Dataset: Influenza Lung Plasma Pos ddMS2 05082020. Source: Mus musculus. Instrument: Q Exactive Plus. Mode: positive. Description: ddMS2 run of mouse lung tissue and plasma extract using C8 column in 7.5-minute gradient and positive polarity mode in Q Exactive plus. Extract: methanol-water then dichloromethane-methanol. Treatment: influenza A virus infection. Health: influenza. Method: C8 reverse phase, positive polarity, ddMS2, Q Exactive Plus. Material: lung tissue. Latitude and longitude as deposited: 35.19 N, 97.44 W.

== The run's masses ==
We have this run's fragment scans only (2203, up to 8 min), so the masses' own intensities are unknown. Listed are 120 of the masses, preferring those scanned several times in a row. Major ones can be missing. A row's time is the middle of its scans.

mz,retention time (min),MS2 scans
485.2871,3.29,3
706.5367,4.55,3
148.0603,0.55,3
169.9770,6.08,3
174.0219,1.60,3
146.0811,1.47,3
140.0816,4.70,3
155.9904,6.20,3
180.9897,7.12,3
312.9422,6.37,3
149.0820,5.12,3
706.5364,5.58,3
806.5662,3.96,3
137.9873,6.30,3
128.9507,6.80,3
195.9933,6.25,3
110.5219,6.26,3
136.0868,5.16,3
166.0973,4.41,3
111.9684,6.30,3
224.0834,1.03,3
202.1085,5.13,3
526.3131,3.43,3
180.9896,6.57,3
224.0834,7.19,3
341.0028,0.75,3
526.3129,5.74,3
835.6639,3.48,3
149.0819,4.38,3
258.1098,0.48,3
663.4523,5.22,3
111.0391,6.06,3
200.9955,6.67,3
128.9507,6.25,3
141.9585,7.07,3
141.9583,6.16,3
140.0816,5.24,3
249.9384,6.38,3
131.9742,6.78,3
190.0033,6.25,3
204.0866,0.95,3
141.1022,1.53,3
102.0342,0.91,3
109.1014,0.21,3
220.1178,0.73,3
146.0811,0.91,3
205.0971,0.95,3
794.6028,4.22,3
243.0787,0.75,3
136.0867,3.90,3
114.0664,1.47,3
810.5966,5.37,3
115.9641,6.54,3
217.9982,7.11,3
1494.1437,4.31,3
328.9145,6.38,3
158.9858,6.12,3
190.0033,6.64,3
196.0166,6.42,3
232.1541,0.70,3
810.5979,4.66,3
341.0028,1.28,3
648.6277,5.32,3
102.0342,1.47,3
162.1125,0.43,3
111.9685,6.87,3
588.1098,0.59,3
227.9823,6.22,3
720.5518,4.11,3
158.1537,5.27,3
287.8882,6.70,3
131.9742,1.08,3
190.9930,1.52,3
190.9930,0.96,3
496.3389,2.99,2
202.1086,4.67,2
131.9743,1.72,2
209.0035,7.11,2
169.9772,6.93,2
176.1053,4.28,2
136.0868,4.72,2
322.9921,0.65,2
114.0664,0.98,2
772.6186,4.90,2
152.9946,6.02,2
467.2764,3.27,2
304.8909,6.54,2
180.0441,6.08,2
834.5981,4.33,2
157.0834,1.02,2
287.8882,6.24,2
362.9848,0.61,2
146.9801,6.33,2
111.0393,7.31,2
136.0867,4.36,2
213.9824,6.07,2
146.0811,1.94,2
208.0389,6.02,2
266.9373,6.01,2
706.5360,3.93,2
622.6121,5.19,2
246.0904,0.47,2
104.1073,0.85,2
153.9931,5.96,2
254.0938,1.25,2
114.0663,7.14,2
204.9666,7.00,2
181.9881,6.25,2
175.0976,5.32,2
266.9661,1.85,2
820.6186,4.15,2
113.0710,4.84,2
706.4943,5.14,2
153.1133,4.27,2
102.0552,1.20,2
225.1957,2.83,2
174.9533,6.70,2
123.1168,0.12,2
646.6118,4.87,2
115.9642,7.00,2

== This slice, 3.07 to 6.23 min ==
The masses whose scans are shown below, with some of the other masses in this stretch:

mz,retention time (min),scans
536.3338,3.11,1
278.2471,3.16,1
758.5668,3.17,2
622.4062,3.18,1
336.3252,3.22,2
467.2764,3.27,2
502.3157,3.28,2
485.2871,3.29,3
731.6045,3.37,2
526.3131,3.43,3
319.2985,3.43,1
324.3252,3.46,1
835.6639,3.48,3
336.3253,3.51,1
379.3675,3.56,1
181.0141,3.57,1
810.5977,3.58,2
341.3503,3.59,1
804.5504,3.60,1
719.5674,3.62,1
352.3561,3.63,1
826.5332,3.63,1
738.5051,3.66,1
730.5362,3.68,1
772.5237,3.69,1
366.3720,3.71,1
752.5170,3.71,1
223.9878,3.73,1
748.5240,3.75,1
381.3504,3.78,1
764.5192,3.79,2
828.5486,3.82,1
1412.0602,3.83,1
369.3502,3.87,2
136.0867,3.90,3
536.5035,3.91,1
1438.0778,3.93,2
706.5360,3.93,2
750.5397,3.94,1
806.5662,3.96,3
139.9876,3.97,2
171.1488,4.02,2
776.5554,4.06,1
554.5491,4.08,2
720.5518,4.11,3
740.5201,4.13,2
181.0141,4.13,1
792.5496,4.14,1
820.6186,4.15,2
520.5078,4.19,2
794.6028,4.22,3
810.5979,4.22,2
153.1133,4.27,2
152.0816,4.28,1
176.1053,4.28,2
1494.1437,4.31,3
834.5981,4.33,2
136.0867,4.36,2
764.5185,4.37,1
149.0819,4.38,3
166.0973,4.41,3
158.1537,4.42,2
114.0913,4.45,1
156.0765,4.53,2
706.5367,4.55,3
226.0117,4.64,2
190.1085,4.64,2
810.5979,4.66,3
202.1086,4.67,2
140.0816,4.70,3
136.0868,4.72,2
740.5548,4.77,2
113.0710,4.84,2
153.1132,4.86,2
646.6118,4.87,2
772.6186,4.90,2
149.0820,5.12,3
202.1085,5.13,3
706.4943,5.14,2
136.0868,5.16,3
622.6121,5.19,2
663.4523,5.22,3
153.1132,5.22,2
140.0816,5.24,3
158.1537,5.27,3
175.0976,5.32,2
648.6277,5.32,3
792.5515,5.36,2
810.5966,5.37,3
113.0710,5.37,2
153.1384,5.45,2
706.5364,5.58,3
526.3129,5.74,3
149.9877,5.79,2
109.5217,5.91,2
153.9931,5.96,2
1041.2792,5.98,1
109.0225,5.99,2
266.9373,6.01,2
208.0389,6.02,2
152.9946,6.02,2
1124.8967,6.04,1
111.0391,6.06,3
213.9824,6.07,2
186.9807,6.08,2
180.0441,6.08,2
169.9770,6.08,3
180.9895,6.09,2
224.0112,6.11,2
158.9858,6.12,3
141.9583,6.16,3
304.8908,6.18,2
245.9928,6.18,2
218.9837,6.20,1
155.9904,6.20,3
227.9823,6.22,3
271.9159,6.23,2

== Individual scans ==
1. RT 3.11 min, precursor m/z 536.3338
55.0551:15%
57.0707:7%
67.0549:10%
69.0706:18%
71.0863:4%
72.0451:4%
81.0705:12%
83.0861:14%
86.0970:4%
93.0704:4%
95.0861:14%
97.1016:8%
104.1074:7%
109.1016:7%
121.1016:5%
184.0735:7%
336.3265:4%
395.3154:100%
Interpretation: The ion is C26H51NO8P+. Estimated probability 0.97. Class: Glycerophospholipids.
Peaks: 395.3154 C24H43O4+; 184.0735 C5H15NO4P+; 121.1016 C9H13+; 109.1016 C8H13+; 104.1074 C5H14NO+; 97.1016 C7H13+; 95.0861 C7H11+; 83.0861 C6H11+; 81.0705 C6H9+; 72.0451 C3H6NO+; 71.0863 C5H11+; 69.0706 C5H9+; 67.0549 C5H7+; 57.0707 C4H9+; 55.0551 C4H7+

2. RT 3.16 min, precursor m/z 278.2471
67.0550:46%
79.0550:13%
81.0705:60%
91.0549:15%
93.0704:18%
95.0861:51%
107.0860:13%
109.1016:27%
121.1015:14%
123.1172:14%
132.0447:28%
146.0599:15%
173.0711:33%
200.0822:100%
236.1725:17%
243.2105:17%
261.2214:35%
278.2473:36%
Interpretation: The ion is C18H32NO+. Estimated probability 0.98.
Peaks: 278.2473 precursor; 261.2214 C18H29O+ (NH3 lost); 123.1172 C9H15+; 121.1015 C9H13+; 109.1016 C8H13+; 107.0860 C8H11+; 95.0861 C7H11+; 93.0704 C7H9+; 91.0549 C7H7+; 81.0705 C6H9+; 79.0550 C6H7+; 67.0550 C5H7+

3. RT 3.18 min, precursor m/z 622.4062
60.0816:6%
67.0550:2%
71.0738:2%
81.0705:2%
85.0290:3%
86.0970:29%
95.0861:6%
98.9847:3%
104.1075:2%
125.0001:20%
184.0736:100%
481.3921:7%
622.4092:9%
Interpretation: The ion is C31H61NO9P+. Estimated probability 0.98. Class: Glycerophospholipids.
Peaks: 622.4092 precursor; 481.3921 C29H53O5+; 184.0736 C5H15NO4P+; 125.0001 C2H6O4P+; 95.0861 C7H11+; 86.0970 C5H12N+; 60.0816 C3H10N+

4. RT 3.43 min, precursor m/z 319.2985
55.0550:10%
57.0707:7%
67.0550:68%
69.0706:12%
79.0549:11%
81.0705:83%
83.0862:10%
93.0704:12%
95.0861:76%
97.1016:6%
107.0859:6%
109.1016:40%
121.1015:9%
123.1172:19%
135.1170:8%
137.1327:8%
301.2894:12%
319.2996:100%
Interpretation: The ion is C22H39O+. Estimated probability 1.00. Class: Fatty Acyls.
Peaks: 319.2996 precursor; 301.2894 C22H37+ (H2O lost); 137.1327 C10H17+; 135.1170 C10H15+; 123.1172 C9H15+; 121.1015 C9H13+; 109.1016 C8H13+; 107.0859 C8H11+; 97.1016 C7H13+; 95.0861 C7H11+; 93.0704 C7H9+; 83.0862 C6H11+; 81.0705 C6H9+; 79.0549 C6H7+; 69.0706 C5H9+; 67.0550 C5H7+; 57.0707 C4H9+; 55.0550 C4H7+

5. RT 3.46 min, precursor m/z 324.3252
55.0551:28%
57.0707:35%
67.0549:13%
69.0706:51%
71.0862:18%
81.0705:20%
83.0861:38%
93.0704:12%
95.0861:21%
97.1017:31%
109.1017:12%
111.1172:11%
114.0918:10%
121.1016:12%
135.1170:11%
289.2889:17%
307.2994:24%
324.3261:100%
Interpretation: The ion is C21H42NO+. Estimated probability 1.00. Class: Fatty Acyls.
Peaks: 324.3261 precursor; 307.2994 C21H39O+ (NH3 lost); 289.2889 C21H37+ (H2O + NH3 lost); 135.1170 C10H15+; 121.1016 C9H13+; 114.0918 C6H12NO+; 111.1172 C8H15+; 109.1017 C8H13+; 97.1017 C7H13+; 95.0861 C7H11+; 93.0704 C7H9+; 83.0861 C6H11+; 81.0705 C6H9+; 71.0862 C5H11+; 69.0706 C5H9+; 67.0549 C5H7+; 57.0707 C4H9+; 55.0551 C4H7+

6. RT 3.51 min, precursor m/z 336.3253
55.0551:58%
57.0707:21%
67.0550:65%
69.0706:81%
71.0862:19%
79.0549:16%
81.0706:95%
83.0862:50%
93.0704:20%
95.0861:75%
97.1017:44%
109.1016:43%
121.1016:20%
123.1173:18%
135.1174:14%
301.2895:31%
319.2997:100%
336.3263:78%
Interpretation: A weak lead: FA 22:2 amide, C22H41NO, [M+H]+. Estimated probability 0.61.
Peaks: 336.3263 precursor; 319.2997 C22H39O+ (NH3 lost); 301.2895 C22H37+ (H2O + NH3 lost); 135.1174 C10H15+; 123.1173 C9H15+; 121.1016 C9H13+; 109.1016 C8H13+; 97.1017 C7H13+; 95.0861 C7H11+; 93.0704 C7H9+; 83.0862 C6H11+; 81.0706 C6H9+; 79.0549 C6H7+; 71.0862 C5H11+; 69.0706 C5H9+; 67.0550 C5H7+; 57.0707 C4H9+; 55.0551 C4H7+

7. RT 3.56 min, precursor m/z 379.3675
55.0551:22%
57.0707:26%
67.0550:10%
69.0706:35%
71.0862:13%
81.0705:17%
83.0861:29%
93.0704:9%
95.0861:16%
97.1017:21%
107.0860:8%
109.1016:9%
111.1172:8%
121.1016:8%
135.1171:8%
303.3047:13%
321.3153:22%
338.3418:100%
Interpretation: A weak lead: FA 22:1 amide, C22H43NO, [M+CH3CN+H]+. This ion alone may not settle the call. Estimated probability 0.52.
Peaks: 338.3418 C22H44NO+ (C2H3N lost); 321.3153 C22H41O+ (C2H6N2 lost); 303.3047 C22H39+ (C2H8N2O lost); 135.1171 C10H15+; 121.1016 C9H13+; 111.1172 C8H15+; 109.1016 C8H13+; 107.0860 C8H11+; 97.1017 C7H13+; 95.0861 C7H11+; 93.0704 C7H9+; 83.0861 C6H11+; 81.0705 C6H9+; 71.0862 C5H11+; 69.0706 C5H9+; 67.0550 C5H7+; 57.0707 C4H9+; 55.0551 C4H7+

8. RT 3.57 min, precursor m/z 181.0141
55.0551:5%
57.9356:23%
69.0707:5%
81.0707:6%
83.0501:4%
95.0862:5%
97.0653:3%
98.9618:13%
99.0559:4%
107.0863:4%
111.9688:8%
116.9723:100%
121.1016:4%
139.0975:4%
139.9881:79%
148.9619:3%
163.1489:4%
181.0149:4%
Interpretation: Reads as inorganic or metal-containing ion. Estimated probability 0.80.

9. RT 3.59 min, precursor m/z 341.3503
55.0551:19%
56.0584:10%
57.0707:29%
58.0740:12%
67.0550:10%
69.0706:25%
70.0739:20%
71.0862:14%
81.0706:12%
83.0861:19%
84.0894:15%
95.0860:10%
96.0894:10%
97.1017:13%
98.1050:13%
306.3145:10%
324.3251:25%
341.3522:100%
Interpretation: Ion formula probably C21H45N2O+. A better scan would help confirm this. Estimated probability 0.69.
Ranked candidates for C21H44N2O [M+H]+: 1,1-dibutyl-3-dodecylurea, CCCCCCCCCCCCNC(=O)N(CCCC)CCCC 0.30; none of these 0.70
Peaks: 341.3522 precursor; 97.1017 C7H13+; 95.0860 C7H11+; 83.0861 C6H11+; 81.0706 C6H9+; 71.0862 C5H11+; 69.0706 C5H9+; 67.0550 C5H7+; 57.0707 C4H9+; 55.0551 C4H7+

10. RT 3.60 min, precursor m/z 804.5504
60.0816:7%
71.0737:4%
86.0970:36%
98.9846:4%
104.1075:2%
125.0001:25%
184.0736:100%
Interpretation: [M+H]+ of PC 38:7, C46H78NO8P (rule-based lipid annotation).
Peaks: 184.0736 C5H15NO4P+; 125.0001 C2H6O4P+; 86.0970 C5H12N+; 60.0816 C3H10N+

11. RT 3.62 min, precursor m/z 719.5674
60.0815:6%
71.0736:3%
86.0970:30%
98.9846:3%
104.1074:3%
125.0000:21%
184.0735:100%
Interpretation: Ion C39H80N2O7P+, likely [M+H]+ of C39H79N2O7P; structure open. Estimated probability 0.87.
Peaks: 184.0735 C5H15NO4P+; 125.0000 C2H6O4P+; 86.0970 C5H12N+; 60.0815 C3H10N+

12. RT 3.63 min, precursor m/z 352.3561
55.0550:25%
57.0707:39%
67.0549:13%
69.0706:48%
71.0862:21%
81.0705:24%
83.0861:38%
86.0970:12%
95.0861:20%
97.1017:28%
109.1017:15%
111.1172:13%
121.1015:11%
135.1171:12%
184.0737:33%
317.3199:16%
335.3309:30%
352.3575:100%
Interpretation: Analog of FA 22:1 amide; mass difference +14.0157, +CH2. Formula C23H45NO, [M+H]+. Most simply one more CH2 (methylated form or homolog), position undetermined. The link is tentative.
Peaks: 352.3575 precursor; 335.3309 C23H43O+ (NH3 lost); 135.1171 C10H15+; 121.1015 C9H13+; 111.1172 C8H15+; 109.1017 C8H13+; 97.1017 C7H13+; 95.0861 C7H11+; 83.0861 C6H11+; 81.0705 C6H9+; 71.0862 C5H11+; 69.0706 C5H9+; 67.0549 C5H7+; 57.0707 C4H9+; 55.0550 C4H7+

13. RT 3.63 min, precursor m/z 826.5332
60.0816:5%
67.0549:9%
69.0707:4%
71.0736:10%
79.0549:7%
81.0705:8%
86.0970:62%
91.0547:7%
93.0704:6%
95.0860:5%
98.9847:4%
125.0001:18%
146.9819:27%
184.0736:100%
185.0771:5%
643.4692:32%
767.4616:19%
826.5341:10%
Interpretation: Appears at about the same time as scan 10, and the two masses fit one molecule, C46H78NO8P, as [M+H]+ there and [M+Na]+ here. So this ion is probably C46H78NNaO8P+.
Peaks: 826.5341 precursor; 146.9819 C2H5NaO4P+; 95.0860 C7H11+; 93.0704 C7H9+; 91.0547 C7H7+; 86.0970 C5H12N+; 81.0705 C6H9+; 79.0549 C6H7+; 69.0707 C5H9+; 67.0549 C5H7+; 60.0816 C3H10N+

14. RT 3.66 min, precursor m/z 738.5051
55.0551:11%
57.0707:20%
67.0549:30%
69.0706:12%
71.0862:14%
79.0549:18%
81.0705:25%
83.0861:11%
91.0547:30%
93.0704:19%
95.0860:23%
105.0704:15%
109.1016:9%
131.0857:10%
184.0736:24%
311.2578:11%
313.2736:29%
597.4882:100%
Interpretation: The ion is C41H73NO8P+. Estimated probability 0.99. Class: Glycerophospholipids.
Peaks: 313.2736 C19H37O3+; 184.0736 C5H15NO4P+; 131.0857 C10H11+; 109.1016 C8H13+; 105.0704 C8H9+; 95.0860 C7H11+; 93.0704 C7H9+; 91.0547 C7H7+; 83.0861 C6H11+; 81.0705 C6H9+; 79.0549 C6H7+; 71.0862 C5H11+; 69.0706 C5H9+; 67.0549 C5H7+; 57.0707 C4H9+; 55.0551 C4H7+

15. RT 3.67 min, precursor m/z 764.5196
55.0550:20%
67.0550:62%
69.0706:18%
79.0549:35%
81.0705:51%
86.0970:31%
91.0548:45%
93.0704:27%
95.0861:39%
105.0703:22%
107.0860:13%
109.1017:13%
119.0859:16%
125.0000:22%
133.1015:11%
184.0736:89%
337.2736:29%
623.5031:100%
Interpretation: Ion formula probably C43H75NO8P+. Estimated probability 0.76. Class: Glycerophospholipids.
Peaks: 337.2736 C21H37O3+; 184.0736 C5H15NO4P+; 133.1015 C10H13+; 125.0000 C2H6O4P+; 119.0859 C9H11+; 109.1017 C8H13+; 107.0860 C8H11+; 105.0703 C8H9+; 95.0861 C7H11+; 93.0704 C7H9+; 91.0548 C7H7+; 86.0970 C5H12N+; 81.0705 C6H9+; 79.0549 C6H7+; 69.0706 C5H9+; 67.0550 C5H7+; 55.0550 C4H7+

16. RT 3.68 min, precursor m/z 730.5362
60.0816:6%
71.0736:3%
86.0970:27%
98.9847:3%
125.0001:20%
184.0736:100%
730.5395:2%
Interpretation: Fragments are those of a phosphatidylcholine. Mass fits PC 32:2, C40H76NO8P, as [M+H]+. Sum composition; the individual chains are not resolved.
Peaks: 730.5395 precursor; 184.0736 C5H15NO4P+; 125.0001 C2H6O4P+; 86.0970 C5H12N+; 60.0816 C3H10N+

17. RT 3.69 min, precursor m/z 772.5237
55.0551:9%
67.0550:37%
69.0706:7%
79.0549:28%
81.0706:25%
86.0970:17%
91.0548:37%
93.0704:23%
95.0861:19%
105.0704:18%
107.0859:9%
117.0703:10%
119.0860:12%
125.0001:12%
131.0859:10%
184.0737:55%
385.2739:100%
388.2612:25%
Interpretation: Ion formula probably C45H75NO7P+. This ion alone may not settle the call. Estimated probability 0.64.
Peaks: 388.2612 C20H39NO4P+; 184.0737 C5H15NO4P+; 131.0859 C10H11+; 125.0001 C2H6O4P+; 119.0860 C9H11+; 117.0703 C9H9+; 107.0859 C8H11+; 105.0704 C8H9+; 95.0861 C7H11+; 93.0704 C7H9+; 91.0548 C7H7+; 86.0970 C5H12N+; 81.0706 C6H9+; 79.0549 C6H7+; 69.0706 C5H9+; 67.0550 C5H7+; 55.0551 C4H7+

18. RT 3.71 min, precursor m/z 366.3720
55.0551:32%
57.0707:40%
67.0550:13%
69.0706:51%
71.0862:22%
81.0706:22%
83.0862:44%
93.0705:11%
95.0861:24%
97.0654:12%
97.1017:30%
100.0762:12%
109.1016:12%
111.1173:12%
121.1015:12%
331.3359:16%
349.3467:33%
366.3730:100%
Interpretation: Ion C24H48NO+, likely [M+H]+ of C24H47NO; structure open. Estimated probability 0.95. Class: Fatty Acyls.
Peaks: 366.3730 precursor; 349.3467 C24H45O+ (NH3 lost); 331.3359 C24H43+ (H2O + NH3 lost); 121.1015 C9H13+; 111.1173 C8H15+; 109.1016 C8H13+; 100.0762 C5H10NO+; 97.1017 C7H13+; 97.0654 C6H9O+; 95.0861 C7H11+; 93.0705 C7H9+; 83.0862 C6H11+; 81.0706 C6H9+; 71.0862 C5H11+; 69.0706 C5H9+; 67.0550 C5H7+; 57.0707 C4H9+; 55.0551 C4H7+

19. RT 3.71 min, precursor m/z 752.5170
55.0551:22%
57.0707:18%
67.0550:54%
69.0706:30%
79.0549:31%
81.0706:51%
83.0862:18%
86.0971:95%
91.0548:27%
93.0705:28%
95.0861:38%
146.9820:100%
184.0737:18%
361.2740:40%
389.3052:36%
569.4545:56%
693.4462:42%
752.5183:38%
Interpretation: Elutes with scan 16, and the two masses fit one molecule, C40H76NO8P, as [M+H]+ there and [M+Na]+ here. That would make the ion C40H76NNaO8P+.
Peaks: 752.5183 precursor; 693.4462 C37H67NaO8P+ (C3H9N lost); 146.9820 C2H5NaO4P+; 95.0861 C7H11+; 93.0705 C7H9+; 91.0548 C7H7+; 86.0971 C5H12N+; 83.0862 C6H11+; 81.0706 C6H9+; 79.0549 C6H7+; 69.0706 C5H9+; 67.0550 C5H7+; 57.0707 C4H9+; 55.0551 C4H7+

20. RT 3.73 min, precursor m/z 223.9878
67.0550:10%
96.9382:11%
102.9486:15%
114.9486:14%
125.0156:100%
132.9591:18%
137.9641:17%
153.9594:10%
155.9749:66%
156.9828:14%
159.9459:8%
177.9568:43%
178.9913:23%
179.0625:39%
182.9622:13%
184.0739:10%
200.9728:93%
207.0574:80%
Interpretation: Reads as inorganic or metal-containing ion. A better scan would help confirm this. Estimated probability 0.78.

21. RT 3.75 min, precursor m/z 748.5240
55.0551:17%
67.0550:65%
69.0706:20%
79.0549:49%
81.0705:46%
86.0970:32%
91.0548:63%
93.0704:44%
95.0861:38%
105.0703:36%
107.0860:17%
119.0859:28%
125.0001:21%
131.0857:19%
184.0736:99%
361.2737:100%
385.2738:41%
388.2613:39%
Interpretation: The ion is C43H75NO7P+. Estimated probability 0.99. Class: Glycerophospholipids.
Peaks: 388.2613 C20H39NO4P+; 361.2737 C23H37O3+; 184.0736 C5H15NO4P+; 131.0857 C10H11+; 125.0001 C2H6O4P+; 119.0859 C9H11+; 107.0860 C8H11+; 105.0703 C8H9+; 95.0861 C7H11+; 93.0704 C7H9+; 91.0548 C7H7+; 86.0970 C5H12N+; 81.0705 C6H9+; 79.0549 C6H7+; 69.0706 C5H9+; 67.0550 C5H7+; 55.0551 C4H7+

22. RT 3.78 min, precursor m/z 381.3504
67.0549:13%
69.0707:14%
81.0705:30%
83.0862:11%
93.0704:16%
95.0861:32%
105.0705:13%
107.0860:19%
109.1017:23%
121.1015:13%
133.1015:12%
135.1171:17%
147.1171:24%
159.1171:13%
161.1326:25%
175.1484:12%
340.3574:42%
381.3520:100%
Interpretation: The ion is C28H45+. Estimated probability 0.99. Class: Steroids and steroid derivatives.
Peaks: 381.3520 precursor; 175.1484 C13H19+; 161.1326 C12H17+; 159.1171 C12H15+; 147.1171 C11H15+; 135.1171 C10H15+; 133.1015 C10H13+; 121.1015 C9H13+; 109.1017 C8H13+; 107.0860 C8H11+; 105.0705 C8H9+; 95.0861 C7H11+; 93.0704 C7H9+; 83.0862 C6H11+; 81.0705 C6H9+; 69.0707 C5H9+; 67.0549 C5H7+

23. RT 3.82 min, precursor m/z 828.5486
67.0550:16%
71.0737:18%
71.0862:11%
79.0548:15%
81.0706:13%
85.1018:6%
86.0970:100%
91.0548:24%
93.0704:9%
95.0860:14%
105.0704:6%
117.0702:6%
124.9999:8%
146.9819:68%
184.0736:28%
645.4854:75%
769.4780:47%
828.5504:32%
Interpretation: Ion C46H80NNaO8P+, likely [M+Na]+ of C46H80NO8P; structure open. Estimated probability 0.84. Class: Glycerophospholipids.
Peaks: 828.5504 precursor; 769.4780 C43H71NaO8P+ (C3H9N lost); 146.9819 C2H5NaO4P+; 117.0702 C9H9+; 105.0704 C8H9+; 95.0860 C7H11+; 93.0704 C7H9+; 91.0548 C7H7+; 86.0970 C5H12N+; 85.1018 C6H13+; 81.0706 C6H9+; 79.0548 C6H7+; 71.0862 C5H11+; 67.0550 C5H7+

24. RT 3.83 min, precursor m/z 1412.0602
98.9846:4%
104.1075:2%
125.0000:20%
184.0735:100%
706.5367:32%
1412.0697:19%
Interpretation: Ion formula probably C76H153N2O16P2+. Estimated probability 0.51.
Peaks: 1412.0697 precursor; 184.0735 C5H15NO4P+; 125.0000 C2H6O4P+; 98.9846 H4O4P+

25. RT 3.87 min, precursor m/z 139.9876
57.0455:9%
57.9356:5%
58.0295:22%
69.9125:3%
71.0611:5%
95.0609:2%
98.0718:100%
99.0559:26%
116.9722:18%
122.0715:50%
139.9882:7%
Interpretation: No formula scored well. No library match.

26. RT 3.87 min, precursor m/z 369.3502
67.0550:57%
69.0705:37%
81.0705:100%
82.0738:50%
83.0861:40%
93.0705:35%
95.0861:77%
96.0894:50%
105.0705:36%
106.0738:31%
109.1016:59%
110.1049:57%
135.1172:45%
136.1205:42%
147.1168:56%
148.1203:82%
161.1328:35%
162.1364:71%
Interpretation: Ion formula probably C27H45+. Estimated probability 0.78. Class: Steroids and steroid derivatives.
Peaks: 161.1328 C12H17+; 147.1168 C11H15+; 135.1172 C10H15+; 109.1016 C8H13+; 105.0705 C8H9+; 95.0861 C7H11+; 93.0705 C7H9+; 83.0861 C6H11+; 81.0705 C6H9+; 69.0705 C5H9+; 67.0550 C5H7+

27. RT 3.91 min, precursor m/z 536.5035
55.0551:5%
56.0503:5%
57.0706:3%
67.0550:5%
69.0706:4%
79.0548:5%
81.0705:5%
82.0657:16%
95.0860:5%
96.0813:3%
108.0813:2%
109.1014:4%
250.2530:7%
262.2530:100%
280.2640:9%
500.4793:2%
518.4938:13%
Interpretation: A weak lead: Cer 34:2;O2, C34H65NO3, [M+H]+. Estimated probability 0.52.
Peaks: 518.4938 C34H64NO2+ (H2O lost); 280.2640 C18H34NO+; 262.2530 C18H32N+; 250.2530 C17H32N+; 95.0860 C7H11+; 82.0657 C5H8N+; 81.0705 C6H9+; 79.0548 C6H7+; 67.0550 C5H7+; 56.0503 C3H6N+; 55.0551 C4H7+

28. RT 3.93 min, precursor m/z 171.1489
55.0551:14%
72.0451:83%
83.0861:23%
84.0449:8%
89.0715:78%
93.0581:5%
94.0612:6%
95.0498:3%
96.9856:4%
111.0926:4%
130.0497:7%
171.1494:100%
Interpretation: Ion C9H19N2O+, likely [M+H]+ of C9H18N2O; structure open. Estimated probability 0.89.
Ranked candidates for C9H18N2O [M+H]+: 3-Cyclohexyl-1,1-dimethylurea, CN(C)C(=O)NC1CCCCC1 0.28; none of these 0.72
Peaks: 171.1494 precursor; 111.0926 C6H11N2+ (C3H8O lost); 89.0715 C3H9N2O+ (C6H10 lost); 84.0449 C4H6NO+ (C5H13N lost); 83.0861 C6H11+ (C3H8N2O lost); 72.0451 C3H6NO+ (C6H13N lost); 55.0551 C4H7+

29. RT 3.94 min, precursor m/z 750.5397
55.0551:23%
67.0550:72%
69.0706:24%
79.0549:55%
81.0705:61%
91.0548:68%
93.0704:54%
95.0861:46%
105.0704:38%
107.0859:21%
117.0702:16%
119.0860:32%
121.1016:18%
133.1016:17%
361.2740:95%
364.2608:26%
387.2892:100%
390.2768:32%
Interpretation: C43H76NO7P, [M+H]+: PE O-38:6 or an isomer (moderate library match). Belongs to ether phosphatidylethanolamine.
Peaks: 390.2768 C20H41NO4P+; 387.2892 C25H39O3+; 364.2608 C22H36O4+•; 361.2740 C23H37O3+; 133.1016 C10H13+; 121.1016 C9H13+; 119.0860 C9H11+; 117.0702 C9H9+; 107.0859 C8H11+; 105.0704 C8H9+; 95.0861 C7H11+; 93.0704 C7H9+; 91.0548 C7H7+; 81.0705 C6H9+; 79.0549 C6H7+; 67.0550 C5H7+

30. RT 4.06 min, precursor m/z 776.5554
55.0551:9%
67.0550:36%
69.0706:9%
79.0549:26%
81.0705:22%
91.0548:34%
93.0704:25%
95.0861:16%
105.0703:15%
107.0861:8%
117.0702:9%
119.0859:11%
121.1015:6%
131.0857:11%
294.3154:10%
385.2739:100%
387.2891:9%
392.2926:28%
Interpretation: Ion formula probably C45H79NO7P+. Estimated probability 0.85. Class: Glycerophospholipids.
Peaks: 392.2926 C20H43NO4P+; 294.3154 C20H40N+; 131.0857 C10H11+; 121.1015 C9H13+; 119.0859 C9H11+; 117.0702 C9H9+; 107.0861 C8H11+; 105.0703 C8H9+; 95.0861 C7H11+; 93.0704 C7H9+; 91.0548 C7H7+; 81.0705 C6H9+; 79.0549 C6H7+; 69.0706 C5H9+; 67.0550 C5H7+; 55.0551 C4H7+

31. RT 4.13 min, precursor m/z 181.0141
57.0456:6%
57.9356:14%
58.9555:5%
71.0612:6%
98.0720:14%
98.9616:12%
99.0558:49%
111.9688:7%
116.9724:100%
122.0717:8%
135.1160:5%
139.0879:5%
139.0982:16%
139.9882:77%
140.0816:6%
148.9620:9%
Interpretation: Reads as inorganic or metal-containing ion. Estimated probability 0.80.

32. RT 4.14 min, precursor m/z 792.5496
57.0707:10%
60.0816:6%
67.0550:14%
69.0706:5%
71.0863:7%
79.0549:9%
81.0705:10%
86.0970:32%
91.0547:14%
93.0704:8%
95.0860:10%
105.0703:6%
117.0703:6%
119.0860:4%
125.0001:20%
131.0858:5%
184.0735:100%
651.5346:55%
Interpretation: Ion formula probably C45H79NO8P+. Estimated probability 0.85. Class: Glycerophospholipids.
Peaks: 184.0735 C5H15NO4P+; 131.0858 C10H11+; 125.0001 C2H6O4P+; 119.0860 C9H11+; 117.0703 C9H9+; 105.0703 C8H9+; 95.0860 C7H11+; 93.0704 C7H9+; 91.0547 C7H7+; 86.0970 C5H12N+; 81.0705 C6H9+; 79.0549 C6H7+; 71.0863 C5H11+; 69.0706 C5H9+; 67.0550 C5H7+; 60.0816 C3H10N+; 57.0707 C4H9+

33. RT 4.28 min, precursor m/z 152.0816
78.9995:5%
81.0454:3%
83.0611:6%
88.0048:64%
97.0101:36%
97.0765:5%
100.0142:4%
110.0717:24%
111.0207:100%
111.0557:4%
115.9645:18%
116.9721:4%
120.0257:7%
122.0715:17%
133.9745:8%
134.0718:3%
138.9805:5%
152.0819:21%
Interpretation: Ion formula probably C7H10N3O+. A better scan would help confirm this. Much of the strong signal is not assigned to this ion.

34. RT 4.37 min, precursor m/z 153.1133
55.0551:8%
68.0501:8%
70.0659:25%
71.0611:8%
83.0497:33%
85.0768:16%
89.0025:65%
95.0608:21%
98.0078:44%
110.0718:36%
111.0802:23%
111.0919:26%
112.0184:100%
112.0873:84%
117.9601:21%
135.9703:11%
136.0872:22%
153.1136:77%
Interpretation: Ion formula probably C7H13N4+.

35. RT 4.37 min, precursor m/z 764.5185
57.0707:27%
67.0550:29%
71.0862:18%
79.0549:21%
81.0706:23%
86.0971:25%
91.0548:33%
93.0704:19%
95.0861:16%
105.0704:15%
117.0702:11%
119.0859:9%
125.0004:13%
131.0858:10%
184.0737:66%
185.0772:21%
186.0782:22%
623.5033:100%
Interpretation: Ion formula probably C43H75NO8P+. Estimated probability 0.76. Class: Glycerophospholipids.
Peaks: 184.0737 C5H15NO4P+; 131.0858 C10H11+; 125.0004 C2H6O4P+; 119.0859 C9H11+; 117.0702 C9H9+; 105.0704 C8H9+; 95.0861 C7H11+; 93.0704 C7H9+; 91.0548 C7H7+; 86.0971 C5H12N+; 81.0706 C6H9+; 79.0549 C6H7+; 71.0862 C5H11+; 67.0550 C5H7+; 57.0707 C4H9+

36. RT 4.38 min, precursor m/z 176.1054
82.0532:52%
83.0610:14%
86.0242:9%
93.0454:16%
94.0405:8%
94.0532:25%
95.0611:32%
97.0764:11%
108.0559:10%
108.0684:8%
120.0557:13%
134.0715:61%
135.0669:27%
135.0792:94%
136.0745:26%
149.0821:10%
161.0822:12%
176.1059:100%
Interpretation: Small ions: 134.0715 C7H8N3+, 120.0557 C6H6N3+, 108.0559 C5H6N3+, 97.0764 C5H9N2+, 86.0242 C3H4NO2+, 83.0610 C4H7N2+. No formula scored well. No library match.

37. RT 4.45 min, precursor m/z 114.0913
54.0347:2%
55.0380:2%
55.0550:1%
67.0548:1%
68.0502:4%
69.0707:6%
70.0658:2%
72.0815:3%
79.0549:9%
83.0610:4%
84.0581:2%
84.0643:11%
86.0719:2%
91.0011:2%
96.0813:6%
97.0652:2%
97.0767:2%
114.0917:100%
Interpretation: The ion is C6H12NO+. Estimated probability 1.00.
Peaks: 114.0917 precursor; 97.0652 C6H9O+ (NH3 lost); 96.0813 C6H10N+ (H2O lost); 79.0549 C6H7+ (H2O + NH3 lost); 72.0815 C4H10N+ (C2H2O lost); 70.0658 C4H8N+ (C2H4O lost); 69.0707 C5H9+ (CH3NO lost); 68.0502 C4H6N+ (C2H6O lost); 67.0548 C5H7+ (CH5NO lost); 55.0550 C4H7+ (C2H5NO lost); 54.0347 C3H4N+ (C3H8O lost)

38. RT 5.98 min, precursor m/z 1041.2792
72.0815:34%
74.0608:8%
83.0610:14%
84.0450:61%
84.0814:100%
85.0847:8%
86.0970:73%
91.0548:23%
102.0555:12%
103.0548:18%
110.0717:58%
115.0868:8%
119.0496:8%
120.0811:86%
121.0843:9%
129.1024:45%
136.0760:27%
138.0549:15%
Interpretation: Small ions: 120.0811 C8H10N+, 115.0868 C5H11N2O+, 110.0717 C5H8N3+, 103.0548 C8H7+, 102.0555 C4H8NO2+, 91.0548 C7H7+, 86.0970 C5H12N+, 84.0814 C5H10N+, 84.0450 C4H6NO+, 83.0610 C4H7N2+, 74.0608 C3H8NO+, 72.0815 C4H10N+. Often a marker: 120.0811 (phenylalanine immonium), 110.0717 (histidine immonium), 91.0548 (benzyl or tropylium); isomers are possible. No formula scored well. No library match.

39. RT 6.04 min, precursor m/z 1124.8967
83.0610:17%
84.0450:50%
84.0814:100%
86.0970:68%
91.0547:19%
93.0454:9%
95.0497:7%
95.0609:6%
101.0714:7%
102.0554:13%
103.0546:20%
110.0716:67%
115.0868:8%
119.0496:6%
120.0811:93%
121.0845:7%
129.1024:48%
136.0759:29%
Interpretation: Small ions: 120.0811 C8H10N+, 115.0868 C5H11N2O+, 110.0716 C5H8N3+, 103.0546 C8H7+, 102.0554 C4H8NO2+, 101.0714 C4H9N2O+, 95.0609 C5H7N2+, 95.0497 C6H7O+, 93.0454 C5H5N2+, 91.0547 C7H7+, 86.0970 C5H12N+, 84.0814 C5H10N+, 84.0450 C4H6NO+, 83.0610 C4H7N2+. Often a marker: 120.0811 (phenylalanine immonium), 110.0716 (histidine immonium), 91.0547 (benzyl or tropylium); isomers are possible. No formula scored well. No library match.

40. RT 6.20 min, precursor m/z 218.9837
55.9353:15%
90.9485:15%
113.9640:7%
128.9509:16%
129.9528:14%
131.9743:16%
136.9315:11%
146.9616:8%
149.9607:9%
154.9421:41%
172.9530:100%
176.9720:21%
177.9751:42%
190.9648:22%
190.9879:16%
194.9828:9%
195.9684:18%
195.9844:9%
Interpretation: Reads as inorganic or metal-containing ion. Estimated probability 0.65.

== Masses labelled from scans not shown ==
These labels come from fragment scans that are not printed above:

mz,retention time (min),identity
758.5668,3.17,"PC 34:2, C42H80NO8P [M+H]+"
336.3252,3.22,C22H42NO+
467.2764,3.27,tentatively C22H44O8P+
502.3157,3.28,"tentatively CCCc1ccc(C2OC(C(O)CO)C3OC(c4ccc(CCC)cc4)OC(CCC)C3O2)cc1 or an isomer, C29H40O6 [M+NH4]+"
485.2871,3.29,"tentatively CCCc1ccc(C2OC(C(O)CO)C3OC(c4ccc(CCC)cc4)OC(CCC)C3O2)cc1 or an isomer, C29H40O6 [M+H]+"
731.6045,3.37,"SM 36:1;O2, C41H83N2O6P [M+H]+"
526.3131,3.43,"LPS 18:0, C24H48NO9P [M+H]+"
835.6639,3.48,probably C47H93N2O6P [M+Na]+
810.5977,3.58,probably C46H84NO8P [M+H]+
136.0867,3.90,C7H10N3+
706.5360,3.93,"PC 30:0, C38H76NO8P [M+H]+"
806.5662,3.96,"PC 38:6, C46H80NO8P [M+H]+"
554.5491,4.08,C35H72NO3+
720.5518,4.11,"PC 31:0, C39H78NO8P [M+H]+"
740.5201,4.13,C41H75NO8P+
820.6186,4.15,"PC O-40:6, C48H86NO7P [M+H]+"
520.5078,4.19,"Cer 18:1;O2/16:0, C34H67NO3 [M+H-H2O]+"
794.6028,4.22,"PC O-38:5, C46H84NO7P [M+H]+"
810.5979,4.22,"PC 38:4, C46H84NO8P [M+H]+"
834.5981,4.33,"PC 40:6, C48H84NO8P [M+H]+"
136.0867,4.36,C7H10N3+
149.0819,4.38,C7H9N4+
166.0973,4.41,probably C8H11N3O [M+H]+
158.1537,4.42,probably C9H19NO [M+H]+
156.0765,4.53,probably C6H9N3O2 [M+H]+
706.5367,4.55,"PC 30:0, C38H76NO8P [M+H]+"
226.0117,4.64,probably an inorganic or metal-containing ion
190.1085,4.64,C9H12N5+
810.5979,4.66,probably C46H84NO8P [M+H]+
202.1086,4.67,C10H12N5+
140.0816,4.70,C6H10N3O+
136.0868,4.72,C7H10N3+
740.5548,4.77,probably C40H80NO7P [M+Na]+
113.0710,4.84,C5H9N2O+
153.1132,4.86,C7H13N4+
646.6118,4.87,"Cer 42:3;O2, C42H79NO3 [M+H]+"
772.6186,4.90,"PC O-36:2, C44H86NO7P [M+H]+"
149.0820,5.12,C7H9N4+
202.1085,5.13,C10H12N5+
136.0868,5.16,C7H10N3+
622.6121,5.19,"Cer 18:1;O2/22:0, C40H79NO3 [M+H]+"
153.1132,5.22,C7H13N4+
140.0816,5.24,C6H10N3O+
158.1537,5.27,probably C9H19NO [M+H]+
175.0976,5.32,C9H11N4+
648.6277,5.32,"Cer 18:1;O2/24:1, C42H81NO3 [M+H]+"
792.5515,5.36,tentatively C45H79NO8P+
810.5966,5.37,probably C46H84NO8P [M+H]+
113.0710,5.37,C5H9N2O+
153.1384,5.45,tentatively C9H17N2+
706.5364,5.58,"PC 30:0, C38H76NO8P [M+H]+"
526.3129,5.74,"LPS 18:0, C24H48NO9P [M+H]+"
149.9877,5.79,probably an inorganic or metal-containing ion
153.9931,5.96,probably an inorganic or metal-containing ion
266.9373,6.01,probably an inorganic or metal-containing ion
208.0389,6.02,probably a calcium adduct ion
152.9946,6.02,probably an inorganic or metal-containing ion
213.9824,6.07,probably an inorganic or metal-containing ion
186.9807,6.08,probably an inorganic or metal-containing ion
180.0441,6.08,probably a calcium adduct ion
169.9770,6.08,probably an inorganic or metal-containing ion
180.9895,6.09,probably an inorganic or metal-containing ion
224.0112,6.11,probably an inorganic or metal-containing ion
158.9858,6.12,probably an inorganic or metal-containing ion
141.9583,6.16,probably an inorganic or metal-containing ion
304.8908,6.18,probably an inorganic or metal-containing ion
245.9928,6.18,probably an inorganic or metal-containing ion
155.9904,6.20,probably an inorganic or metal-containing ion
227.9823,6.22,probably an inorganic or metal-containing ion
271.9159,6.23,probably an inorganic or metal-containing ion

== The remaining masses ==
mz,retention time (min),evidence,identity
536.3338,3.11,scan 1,C26H51NO8P+
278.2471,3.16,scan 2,C18H32NO+
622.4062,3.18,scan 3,C31H61NO9P+
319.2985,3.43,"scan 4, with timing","probably [M+H-NH3]+ of the molecule that gives 336.3253 (tentatively FA 22:2 amide), usually a lab contaminant"
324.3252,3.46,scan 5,C21H42NO+
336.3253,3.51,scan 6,"tentatively FA 22:2 amide, C22H41NO [M+H]+, usually a lab contaminant"
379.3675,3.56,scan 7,"tentatively FA 22:1 amide, C22H43NO [M+CH3CN+H]+, usually a lab contaminant"
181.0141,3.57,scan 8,probably an inorganic or metal-containing ion
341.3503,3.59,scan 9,tentatively C21H45N2O+
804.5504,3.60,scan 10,"PC 38:7, C46H78NO8P [M+H]+"
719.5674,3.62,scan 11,probably C39H79N2O7P [M+H]+
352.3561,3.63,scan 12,probably C23H45NO [M+H]+
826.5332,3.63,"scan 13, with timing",probably [M+Na]+ of the molecule that gives 804.5504 (PC 38:7)
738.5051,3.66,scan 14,C41H73NO8P+
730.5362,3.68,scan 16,"PC 32:2, C40H76NO8P [M+H]+"
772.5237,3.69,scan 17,tentatively C45H75NO7P+
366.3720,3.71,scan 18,probably C24H47NO [M+H]+
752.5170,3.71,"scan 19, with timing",probably [M+Na]+ of the molecule that gives 730.5362 (PC 32:2)
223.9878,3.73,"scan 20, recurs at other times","probably an inorganic or metal-containing ion (perhaps background, or a peak's tail)"
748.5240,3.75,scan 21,C43H75NO7P+
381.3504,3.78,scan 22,C28H45+
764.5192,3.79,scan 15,tentatively C43H75NO8P+
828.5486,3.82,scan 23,probably C46H80NO8P [M+Na]+
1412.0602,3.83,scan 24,tentatively C76H153N2O16P2+
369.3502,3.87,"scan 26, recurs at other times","tentatively C27H45+ (perhaps background, or a peak's tail)"
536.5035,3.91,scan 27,"tentatively Cer 34:2;O2, C34H65NO3 [M+H]+"
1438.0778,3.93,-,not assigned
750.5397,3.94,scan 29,"tentatively PE O-38:6 or an isomer, C43H76NO7P [M+H]+"
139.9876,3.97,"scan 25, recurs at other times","not assigned (perhaps background, or a peak's tail)"
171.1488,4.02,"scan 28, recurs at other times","probably C9H18N2O [M+H]+ (perhaps background, or a peak's tail)"
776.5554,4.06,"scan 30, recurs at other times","tentatively C45H79NO7P+ (perhaps background, or a peak's tail)"
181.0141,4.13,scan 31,probably an inorganic or metal-containing ion
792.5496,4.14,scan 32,tentatively C45H79NO8P+
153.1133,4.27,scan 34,tentatively C7H13N4+
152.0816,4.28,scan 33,tentatively C7H10N3O+ (the spectrum may be mixed)
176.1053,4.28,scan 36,not assigned
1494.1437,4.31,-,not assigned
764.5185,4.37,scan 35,tentatively C43H75NO8P+
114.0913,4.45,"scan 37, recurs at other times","C6H12NO+ (perhaps background, or a peak's tail)"
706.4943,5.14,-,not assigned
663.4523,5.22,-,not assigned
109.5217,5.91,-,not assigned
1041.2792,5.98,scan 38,not assigned
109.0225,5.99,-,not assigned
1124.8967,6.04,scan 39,not assigned
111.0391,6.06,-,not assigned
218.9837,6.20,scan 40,probably an inorganic or metal-containing ion

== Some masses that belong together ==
- At 3.51 min, 2 masses probably come from one molecule, tentatively FA 22:2 amide (C22H41NO), usually a lab contaminant: 336.3253 [M+H]+ and 319.2985 [M+H-NH3]+.
- At 3.60 min, 2 masses probably come from one molecule, PC 38:7 (C46H78NO8P): 804.5504 [M+H]+ and 826.5332 [M+Na]+.
- At 3.68 min, 2 masses probably come from one molecule, PC 32:2 (C40H76NO8P): 730.5362 [M+H]+ and 752.5170 [M+Na]+.